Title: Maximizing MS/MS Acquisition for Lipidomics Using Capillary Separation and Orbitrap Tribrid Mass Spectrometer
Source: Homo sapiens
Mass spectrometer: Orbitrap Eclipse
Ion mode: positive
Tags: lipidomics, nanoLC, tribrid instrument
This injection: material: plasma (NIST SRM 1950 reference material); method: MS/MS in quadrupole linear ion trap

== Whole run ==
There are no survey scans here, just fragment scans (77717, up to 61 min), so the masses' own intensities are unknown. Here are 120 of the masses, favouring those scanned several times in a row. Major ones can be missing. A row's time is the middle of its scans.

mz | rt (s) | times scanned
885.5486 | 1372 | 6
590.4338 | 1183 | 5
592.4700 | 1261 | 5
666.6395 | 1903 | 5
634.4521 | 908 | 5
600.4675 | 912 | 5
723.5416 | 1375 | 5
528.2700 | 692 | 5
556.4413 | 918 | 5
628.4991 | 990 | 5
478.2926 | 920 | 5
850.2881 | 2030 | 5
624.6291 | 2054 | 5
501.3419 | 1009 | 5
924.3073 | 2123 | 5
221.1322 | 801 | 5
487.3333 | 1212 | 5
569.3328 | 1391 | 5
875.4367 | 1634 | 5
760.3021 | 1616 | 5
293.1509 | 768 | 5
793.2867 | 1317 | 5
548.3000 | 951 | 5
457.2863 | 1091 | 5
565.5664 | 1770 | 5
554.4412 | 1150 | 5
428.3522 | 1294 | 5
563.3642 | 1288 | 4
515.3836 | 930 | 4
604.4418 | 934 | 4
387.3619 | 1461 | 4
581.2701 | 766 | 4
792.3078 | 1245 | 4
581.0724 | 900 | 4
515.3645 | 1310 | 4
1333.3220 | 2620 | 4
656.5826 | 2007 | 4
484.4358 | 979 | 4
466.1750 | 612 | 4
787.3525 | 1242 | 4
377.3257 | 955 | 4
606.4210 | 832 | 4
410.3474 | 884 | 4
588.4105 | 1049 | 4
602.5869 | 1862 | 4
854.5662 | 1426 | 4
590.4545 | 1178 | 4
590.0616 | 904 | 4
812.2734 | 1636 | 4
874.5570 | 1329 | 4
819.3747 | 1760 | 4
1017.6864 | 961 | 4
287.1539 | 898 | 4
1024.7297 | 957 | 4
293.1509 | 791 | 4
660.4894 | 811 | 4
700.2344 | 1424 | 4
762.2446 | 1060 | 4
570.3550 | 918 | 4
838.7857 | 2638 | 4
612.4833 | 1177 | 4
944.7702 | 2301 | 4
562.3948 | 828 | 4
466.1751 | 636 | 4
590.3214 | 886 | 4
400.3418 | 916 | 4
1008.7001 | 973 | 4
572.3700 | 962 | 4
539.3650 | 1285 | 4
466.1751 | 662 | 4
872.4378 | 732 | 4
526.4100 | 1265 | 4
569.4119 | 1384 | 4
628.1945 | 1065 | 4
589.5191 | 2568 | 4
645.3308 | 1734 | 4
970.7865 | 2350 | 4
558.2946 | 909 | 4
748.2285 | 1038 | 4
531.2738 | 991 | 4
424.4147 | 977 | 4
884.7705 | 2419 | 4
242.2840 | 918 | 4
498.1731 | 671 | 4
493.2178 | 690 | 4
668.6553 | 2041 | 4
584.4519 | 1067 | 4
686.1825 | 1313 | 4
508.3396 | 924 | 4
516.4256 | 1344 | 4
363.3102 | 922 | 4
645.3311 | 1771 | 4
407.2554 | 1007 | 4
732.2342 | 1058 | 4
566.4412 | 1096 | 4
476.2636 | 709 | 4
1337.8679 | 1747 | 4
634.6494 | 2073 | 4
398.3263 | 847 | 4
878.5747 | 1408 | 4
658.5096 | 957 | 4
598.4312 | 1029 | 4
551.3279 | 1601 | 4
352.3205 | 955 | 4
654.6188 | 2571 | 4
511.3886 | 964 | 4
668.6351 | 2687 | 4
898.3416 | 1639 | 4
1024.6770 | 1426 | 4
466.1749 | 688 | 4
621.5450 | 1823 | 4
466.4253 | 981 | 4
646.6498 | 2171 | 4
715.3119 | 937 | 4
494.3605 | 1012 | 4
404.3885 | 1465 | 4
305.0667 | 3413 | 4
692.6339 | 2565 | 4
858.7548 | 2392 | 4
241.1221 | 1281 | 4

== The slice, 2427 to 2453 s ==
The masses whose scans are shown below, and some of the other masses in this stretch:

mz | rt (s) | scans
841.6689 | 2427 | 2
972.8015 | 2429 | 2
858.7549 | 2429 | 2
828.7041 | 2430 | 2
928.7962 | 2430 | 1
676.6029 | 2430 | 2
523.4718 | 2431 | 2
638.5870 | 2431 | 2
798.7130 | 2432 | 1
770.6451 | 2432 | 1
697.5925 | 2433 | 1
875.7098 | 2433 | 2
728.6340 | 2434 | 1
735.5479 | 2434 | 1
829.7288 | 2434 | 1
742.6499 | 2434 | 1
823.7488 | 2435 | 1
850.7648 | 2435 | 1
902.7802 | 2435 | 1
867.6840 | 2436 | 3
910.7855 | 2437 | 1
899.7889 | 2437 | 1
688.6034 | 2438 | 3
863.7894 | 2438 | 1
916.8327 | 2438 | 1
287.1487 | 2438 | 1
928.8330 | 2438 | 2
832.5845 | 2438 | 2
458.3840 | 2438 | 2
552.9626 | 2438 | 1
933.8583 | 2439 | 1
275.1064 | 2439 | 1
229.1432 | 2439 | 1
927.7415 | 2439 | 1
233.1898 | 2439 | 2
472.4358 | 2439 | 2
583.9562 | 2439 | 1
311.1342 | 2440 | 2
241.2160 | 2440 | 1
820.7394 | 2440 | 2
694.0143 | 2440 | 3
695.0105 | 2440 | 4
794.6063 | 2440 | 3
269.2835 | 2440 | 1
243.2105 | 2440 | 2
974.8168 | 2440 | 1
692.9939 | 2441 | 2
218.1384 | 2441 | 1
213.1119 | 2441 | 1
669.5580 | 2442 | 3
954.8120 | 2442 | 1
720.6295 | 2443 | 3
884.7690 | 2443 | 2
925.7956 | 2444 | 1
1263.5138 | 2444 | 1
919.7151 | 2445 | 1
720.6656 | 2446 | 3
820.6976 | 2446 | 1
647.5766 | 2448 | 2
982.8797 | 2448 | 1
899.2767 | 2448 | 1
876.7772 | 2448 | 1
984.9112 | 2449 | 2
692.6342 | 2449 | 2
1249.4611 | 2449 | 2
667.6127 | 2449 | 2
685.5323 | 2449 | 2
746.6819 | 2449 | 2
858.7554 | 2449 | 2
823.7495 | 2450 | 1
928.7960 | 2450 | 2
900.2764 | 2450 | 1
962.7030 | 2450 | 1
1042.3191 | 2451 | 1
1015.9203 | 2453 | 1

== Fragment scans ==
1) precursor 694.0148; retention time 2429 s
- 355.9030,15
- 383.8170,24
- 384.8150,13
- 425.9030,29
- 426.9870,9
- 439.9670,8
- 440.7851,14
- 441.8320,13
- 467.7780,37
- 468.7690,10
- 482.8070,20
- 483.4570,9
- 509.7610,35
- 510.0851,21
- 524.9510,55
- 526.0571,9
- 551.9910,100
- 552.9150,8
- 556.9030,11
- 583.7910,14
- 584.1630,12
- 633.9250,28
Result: Likely inorganic or metal-containing ion. (p = 0.65)

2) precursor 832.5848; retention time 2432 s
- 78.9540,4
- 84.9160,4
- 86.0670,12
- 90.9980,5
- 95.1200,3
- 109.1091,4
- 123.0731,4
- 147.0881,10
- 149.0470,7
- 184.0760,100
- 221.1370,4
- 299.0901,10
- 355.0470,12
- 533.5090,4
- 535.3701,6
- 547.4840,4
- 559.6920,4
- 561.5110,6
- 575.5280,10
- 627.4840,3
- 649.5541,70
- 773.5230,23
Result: Likely the lipid PC 40:7 (C48H82NO8P, [M+H]+). (p = 0.86).
Annotated peaks: 184.0760 = C12H10NO+; 299.0901 = C17H15O5+; 649.5541 = C44H73O3+

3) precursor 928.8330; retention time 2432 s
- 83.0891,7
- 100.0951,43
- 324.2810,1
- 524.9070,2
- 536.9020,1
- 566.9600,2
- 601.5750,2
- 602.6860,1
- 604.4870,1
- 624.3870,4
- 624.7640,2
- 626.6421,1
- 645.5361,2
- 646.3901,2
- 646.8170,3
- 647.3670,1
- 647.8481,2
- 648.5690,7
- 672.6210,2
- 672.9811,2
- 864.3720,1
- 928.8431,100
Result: Best ion formula, uncertain: C59H110NO6+.

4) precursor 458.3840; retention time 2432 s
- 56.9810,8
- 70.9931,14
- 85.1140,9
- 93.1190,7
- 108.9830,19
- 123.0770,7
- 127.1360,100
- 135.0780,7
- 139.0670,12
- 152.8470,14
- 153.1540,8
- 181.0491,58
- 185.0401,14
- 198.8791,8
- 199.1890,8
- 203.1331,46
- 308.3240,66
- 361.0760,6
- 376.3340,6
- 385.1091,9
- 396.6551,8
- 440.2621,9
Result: Best ion formula, uncertain: C26H52NO5+.

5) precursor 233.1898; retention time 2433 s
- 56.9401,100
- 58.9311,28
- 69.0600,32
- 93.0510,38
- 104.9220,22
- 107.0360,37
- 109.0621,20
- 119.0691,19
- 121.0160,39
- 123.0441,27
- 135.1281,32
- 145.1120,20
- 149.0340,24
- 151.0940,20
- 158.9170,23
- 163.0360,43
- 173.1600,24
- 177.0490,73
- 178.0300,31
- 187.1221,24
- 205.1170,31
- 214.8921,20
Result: Unknown.

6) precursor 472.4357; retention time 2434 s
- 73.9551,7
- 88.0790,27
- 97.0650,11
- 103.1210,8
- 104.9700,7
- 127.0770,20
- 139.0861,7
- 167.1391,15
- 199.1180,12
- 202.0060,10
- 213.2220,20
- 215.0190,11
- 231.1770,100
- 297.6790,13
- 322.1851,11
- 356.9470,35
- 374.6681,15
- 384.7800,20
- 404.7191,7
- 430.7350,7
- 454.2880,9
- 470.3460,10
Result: Best ion formula, uncertain: C28H58NO4+. Some main peaks are unassigned, so the spectrum may be mixed.

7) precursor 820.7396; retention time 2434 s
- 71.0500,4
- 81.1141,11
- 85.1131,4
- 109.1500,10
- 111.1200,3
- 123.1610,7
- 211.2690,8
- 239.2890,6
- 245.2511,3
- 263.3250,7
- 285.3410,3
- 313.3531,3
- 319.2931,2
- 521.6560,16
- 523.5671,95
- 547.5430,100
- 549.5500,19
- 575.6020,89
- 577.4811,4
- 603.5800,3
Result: Best ion formula, uncertain: C51H98NO6+. (p = 0.79).
Annotated peaks: 547.5430 = C37H71O2+; 577.4811 = C36H65O5+

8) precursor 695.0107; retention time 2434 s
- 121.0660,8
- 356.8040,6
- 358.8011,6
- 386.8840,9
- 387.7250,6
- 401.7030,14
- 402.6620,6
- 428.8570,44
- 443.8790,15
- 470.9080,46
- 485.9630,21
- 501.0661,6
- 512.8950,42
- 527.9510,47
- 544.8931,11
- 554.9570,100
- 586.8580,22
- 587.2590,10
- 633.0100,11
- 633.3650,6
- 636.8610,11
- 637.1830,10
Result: Likely inorganic or metal-containing ion. (p = 0.65)

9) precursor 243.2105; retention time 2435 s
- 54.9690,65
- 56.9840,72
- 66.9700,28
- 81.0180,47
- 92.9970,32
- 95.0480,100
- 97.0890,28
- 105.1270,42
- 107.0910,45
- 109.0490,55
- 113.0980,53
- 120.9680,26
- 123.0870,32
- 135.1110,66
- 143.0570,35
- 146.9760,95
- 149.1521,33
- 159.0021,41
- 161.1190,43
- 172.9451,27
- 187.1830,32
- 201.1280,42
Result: Not annotated.

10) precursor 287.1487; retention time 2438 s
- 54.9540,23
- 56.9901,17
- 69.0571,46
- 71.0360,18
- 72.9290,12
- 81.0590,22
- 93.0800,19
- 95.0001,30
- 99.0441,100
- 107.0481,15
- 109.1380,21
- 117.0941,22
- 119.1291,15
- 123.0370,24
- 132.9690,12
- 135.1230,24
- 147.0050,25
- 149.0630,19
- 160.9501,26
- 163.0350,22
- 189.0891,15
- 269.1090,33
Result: Unassigned.

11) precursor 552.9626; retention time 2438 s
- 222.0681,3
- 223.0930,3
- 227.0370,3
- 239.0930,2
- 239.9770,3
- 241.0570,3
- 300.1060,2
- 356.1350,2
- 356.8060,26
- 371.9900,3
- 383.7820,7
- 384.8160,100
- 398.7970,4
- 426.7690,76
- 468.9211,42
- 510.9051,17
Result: Likely inorganic or metal-containing ion. (p = 0.65)

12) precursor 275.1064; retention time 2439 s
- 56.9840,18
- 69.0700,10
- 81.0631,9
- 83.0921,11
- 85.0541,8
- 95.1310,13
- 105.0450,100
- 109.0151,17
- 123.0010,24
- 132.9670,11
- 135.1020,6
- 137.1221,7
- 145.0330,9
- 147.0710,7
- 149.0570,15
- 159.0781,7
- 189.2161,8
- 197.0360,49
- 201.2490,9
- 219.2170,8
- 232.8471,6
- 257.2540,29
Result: No annotation.

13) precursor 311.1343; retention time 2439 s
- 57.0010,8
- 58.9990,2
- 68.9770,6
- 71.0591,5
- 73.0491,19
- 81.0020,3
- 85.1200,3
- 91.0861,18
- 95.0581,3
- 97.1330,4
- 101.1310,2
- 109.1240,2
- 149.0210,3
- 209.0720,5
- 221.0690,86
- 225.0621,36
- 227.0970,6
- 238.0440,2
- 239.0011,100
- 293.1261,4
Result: Likely siloxane background ion. This scan alone may not settle the call. (p = 0.93)

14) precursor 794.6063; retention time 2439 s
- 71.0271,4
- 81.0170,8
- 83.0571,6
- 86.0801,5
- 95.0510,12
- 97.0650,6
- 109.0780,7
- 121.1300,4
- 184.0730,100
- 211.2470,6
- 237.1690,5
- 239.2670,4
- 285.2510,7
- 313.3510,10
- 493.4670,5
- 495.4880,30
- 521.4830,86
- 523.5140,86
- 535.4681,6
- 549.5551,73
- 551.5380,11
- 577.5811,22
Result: Lipid: PC O-38:5 (C46H84NO7P, [M+H]+).
Annotated peaks: 97.0650 = C6H9O+; 184.0730 = C5H15NO4P+; 551.5380 = C36H71O3+

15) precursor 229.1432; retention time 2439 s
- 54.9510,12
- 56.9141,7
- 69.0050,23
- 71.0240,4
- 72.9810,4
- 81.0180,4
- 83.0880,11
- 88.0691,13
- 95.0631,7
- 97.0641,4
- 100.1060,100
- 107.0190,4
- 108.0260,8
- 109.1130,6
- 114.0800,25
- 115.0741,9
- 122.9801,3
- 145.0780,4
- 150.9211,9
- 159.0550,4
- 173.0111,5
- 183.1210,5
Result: Best ion formula, uncertain: C12H21O4+. Another ion of the same compound would help confirm this. Some main peaks are unassigned, so the spectrum may be mixed.

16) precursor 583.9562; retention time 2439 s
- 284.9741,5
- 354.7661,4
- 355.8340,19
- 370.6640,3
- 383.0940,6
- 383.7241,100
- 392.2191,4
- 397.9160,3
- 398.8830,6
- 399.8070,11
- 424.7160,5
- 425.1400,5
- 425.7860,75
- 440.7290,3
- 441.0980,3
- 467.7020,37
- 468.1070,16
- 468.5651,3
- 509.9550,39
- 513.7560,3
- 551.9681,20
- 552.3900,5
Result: Likely inorganic or metal-containing ion. (p = 0.65)

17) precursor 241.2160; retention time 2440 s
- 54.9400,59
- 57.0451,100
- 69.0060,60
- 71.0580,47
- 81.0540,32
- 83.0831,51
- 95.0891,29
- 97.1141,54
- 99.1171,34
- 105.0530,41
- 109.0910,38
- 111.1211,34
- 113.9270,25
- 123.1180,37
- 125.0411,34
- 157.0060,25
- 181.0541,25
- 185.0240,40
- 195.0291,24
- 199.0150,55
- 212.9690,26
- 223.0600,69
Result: Not annotated.

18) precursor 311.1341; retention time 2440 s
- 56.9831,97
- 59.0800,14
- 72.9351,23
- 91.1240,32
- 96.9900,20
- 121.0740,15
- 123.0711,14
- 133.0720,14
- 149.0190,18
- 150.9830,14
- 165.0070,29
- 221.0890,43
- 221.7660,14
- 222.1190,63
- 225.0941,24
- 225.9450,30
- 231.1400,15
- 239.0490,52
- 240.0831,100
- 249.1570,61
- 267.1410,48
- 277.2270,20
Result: Likely siloxane background ion. This scan alone may not settle the call. (p = 0.93)

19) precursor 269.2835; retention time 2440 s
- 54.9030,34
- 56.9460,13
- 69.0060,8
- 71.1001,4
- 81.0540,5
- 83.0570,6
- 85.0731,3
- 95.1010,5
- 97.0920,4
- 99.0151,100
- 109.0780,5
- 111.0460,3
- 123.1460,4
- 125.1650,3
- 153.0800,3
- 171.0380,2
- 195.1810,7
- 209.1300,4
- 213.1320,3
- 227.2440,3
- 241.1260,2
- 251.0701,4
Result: Best ion formula, uncertain: C18H37O+. This scan alone may not settle the call. Some main peaks are unassigned, so the spectrum may be mixed.

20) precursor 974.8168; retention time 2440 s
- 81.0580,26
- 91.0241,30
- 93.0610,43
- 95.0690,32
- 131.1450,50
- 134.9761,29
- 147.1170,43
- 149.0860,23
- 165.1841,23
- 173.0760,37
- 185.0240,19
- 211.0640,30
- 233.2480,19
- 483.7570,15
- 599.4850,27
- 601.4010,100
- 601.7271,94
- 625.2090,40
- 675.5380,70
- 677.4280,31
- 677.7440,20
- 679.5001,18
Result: Best ion formula, uncertain: C63H108NO6+. Some main peaks are unassigned, so the spectrum may be mixed.

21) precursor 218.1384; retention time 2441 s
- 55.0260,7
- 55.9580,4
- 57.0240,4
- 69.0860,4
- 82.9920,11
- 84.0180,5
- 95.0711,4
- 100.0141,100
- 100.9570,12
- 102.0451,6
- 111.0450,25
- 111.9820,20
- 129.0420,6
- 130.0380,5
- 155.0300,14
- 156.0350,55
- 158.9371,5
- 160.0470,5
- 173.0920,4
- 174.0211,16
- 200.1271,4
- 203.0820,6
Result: Best ion formula, uncertain: C10H20NO4+.

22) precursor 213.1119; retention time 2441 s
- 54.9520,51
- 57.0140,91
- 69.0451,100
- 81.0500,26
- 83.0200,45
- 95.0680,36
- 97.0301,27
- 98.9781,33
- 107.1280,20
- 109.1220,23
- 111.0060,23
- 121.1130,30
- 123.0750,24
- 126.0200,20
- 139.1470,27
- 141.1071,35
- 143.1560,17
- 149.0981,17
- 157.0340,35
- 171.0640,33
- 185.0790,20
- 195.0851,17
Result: Neutral losses: C2H4 to 185.0790, C3H6 to 171.0640.

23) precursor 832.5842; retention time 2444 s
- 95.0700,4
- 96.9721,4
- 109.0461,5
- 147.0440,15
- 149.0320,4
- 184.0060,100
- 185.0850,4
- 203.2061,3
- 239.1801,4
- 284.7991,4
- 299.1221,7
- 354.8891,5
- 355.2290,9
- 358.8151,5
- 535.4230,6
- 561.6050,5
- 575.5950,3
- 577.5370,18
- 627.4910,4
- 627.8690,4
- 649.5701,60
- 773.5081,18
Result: Likely the lipid PC 40:7 (C48H82NO8P, [M+H]+). This scan alone may not settle the call. (p = 0.78).
Annotated peaks: 147.0440 = C9H7O2+; 773.5081 = C45H74O8P+ (C3H9N lost)

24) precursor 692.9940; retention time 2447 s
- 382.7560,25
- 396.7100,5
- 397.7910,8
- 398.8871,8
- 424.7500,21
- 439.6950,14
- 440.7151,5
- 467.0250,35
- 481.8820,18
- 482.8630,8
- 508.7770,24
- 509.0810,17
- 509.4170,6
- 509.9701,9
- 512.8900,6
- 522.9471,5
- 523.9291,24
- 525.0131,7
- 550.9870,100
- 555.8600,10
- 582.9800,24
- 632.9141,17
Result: Likely inorganic or metal-containing ion. (p = 0.65)

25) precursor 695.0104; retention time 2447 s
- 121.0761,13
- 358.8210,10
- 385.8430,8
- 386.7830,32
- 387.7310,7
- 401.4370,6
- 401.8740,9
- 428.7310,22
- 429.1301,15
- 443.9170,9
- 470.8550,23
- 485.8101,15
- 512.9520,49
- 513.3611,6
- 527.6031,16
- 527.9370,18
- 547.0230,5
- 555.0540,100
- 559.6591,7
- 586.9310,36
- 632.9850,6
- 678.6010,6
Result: Likely inorganic or metal-containing ion. (p = 0.65)

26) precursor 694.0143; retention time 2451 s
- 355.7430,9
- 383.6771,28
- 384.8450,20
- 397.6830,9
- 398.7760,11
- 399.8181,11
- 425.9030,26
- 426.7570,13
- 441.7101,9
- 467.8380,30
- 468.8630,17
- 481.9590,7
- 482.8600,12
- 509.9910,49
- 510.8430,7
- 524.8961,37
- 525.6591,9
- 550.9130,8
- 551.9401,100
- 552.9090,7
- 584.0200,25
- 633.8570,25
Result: Likely inorganic or metal-containing ion. (p = 0.65)

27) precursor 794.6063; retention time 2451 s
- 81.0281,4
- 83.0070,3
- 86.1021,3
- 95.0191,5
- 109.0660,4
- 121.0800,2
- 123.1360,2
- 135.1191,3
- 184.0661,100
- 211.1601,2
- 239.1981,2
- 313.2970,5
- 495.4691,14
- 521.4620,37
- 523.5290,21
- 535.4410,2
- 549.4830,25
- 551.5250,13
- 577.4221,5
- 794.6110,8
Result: Best ion formula, uncertain: C46H85NO7P+. This scan alone may not settle the call.

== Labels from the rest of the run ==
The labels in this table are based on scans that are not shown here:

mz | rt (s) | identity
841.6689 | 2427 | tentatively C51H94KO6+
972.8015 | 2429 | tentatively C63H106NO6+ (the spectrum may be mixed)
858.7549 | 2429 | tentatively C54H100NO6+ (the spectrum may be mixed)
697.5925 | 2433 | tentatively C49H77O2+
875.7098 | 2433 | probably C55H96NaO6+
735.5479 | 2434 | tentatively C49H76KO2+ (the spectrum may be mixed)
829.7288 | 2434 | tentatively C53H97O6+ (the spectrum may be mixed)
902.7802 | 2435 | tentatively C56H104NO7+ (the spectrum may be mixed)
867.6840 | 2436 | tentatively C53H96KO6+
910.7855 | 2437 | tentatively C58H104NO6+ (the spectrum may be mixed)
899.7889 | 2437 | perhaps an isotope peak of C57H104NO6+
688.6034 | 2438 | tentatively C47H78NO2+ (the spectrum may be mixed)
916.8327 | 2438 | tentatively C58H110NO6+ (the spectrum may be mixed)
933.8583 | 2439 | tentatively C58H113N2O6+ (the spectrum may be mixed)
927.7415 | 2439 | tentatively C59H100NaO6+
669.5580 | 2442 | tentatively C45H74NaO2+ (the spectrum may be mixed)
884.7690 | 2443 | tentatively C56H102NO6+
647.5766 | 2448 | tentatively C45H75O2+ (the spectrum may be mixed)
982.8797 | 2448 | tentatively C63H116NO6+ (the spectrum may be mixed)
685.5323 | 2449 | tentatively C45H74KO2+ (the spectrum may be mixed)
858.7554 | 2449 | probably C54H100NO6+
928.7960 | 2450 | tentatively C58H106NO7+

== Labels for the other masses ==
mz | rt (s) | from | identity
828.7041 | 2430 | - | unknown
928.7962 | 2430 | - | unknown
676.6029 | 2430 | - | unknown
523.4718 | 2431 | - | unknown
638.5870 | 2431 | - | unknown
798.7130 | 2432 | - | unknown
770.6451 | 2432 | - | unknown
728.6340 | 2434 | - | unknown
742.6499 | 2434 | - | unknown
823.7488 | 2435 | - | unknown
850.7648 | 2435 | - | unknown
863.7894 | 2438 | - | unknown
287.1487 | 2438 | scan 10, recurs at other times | unknown (perhaps background, or a peak's tail)
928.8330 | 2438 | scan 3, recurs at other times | tentatively C59H110NO6+ (perhaps background, or a peak's tail)
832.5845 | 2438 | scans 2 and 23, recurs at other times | likely PC 40:7, C48H82NO8P [M+H]+ (perhaps background, or a peak's tail)
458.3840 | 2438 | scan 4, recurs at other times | tentatively C26H52NO5+ (perhaps background, or a peak's tail)
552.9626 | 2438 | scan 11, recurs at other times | probably an inorganic or metal-containing ion (perhaps background, or a peak's tail)
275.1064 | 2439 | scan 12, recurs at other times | unknown (perhaps background, or a peak's tail)
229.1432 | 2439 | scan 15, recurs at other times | tentatively C12H21O4+ (the spectrum may be mixed) (perhaps background, or a peak's tail)
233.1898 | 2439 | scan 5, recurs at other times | unknown (perhaps background, or a peak's tail)
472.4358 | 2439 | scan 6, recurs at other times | tentatively C28H58NO4+ (the spectrum may be mixed) (perhaps background, or a peak's tail)
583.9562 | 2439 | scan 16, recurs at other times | probably an inorganic or metal-containing ion (perhaps background, or a peak's tail)
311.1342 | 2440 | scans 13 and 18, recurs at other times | probably a siloxane background ion (perhaps background, or a peak's tail)
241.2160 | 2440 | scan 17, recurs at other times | unknown (perhaps background, or a peak's tail)
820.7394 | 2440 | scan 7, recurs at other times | tentatively C51H98NO6+ (perhaps background, or a peak's tail)
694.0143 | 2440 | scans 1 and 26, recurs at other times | probably an inorganic or metal-containing ion (perhaps background, or a peak's tail)
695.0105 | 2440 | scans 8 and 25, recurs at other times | probably an inorganic or metal-containing ion (perhaps background, or a peak's tail)
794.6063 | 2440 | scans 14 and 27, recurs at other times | PC O-38:5, C46H84NO7P [M+H]+ (perhaps background, or a peak's tail)
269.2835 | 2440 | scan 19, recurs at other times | tentatively C18H37O+ (the spectrum may be mixed) (perhaps background, or a peak's tail)
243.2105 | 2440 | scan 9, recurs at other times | unknown (perhaps background, or a peak's tail)
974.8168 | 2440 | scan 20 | tentatively C63H108NO6+ (the spectrum may be mixed)
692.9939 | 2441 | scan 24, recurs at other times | probably an inorganic or metal-containing ion (perhaps background, or a peak's tail)
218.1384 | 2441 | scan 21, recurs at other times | tentatively C10H20NO4+ (perhaps background, or a peak's tail)
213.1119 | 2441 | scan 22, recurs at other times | unknown (perhaps background, or a peak's tail)
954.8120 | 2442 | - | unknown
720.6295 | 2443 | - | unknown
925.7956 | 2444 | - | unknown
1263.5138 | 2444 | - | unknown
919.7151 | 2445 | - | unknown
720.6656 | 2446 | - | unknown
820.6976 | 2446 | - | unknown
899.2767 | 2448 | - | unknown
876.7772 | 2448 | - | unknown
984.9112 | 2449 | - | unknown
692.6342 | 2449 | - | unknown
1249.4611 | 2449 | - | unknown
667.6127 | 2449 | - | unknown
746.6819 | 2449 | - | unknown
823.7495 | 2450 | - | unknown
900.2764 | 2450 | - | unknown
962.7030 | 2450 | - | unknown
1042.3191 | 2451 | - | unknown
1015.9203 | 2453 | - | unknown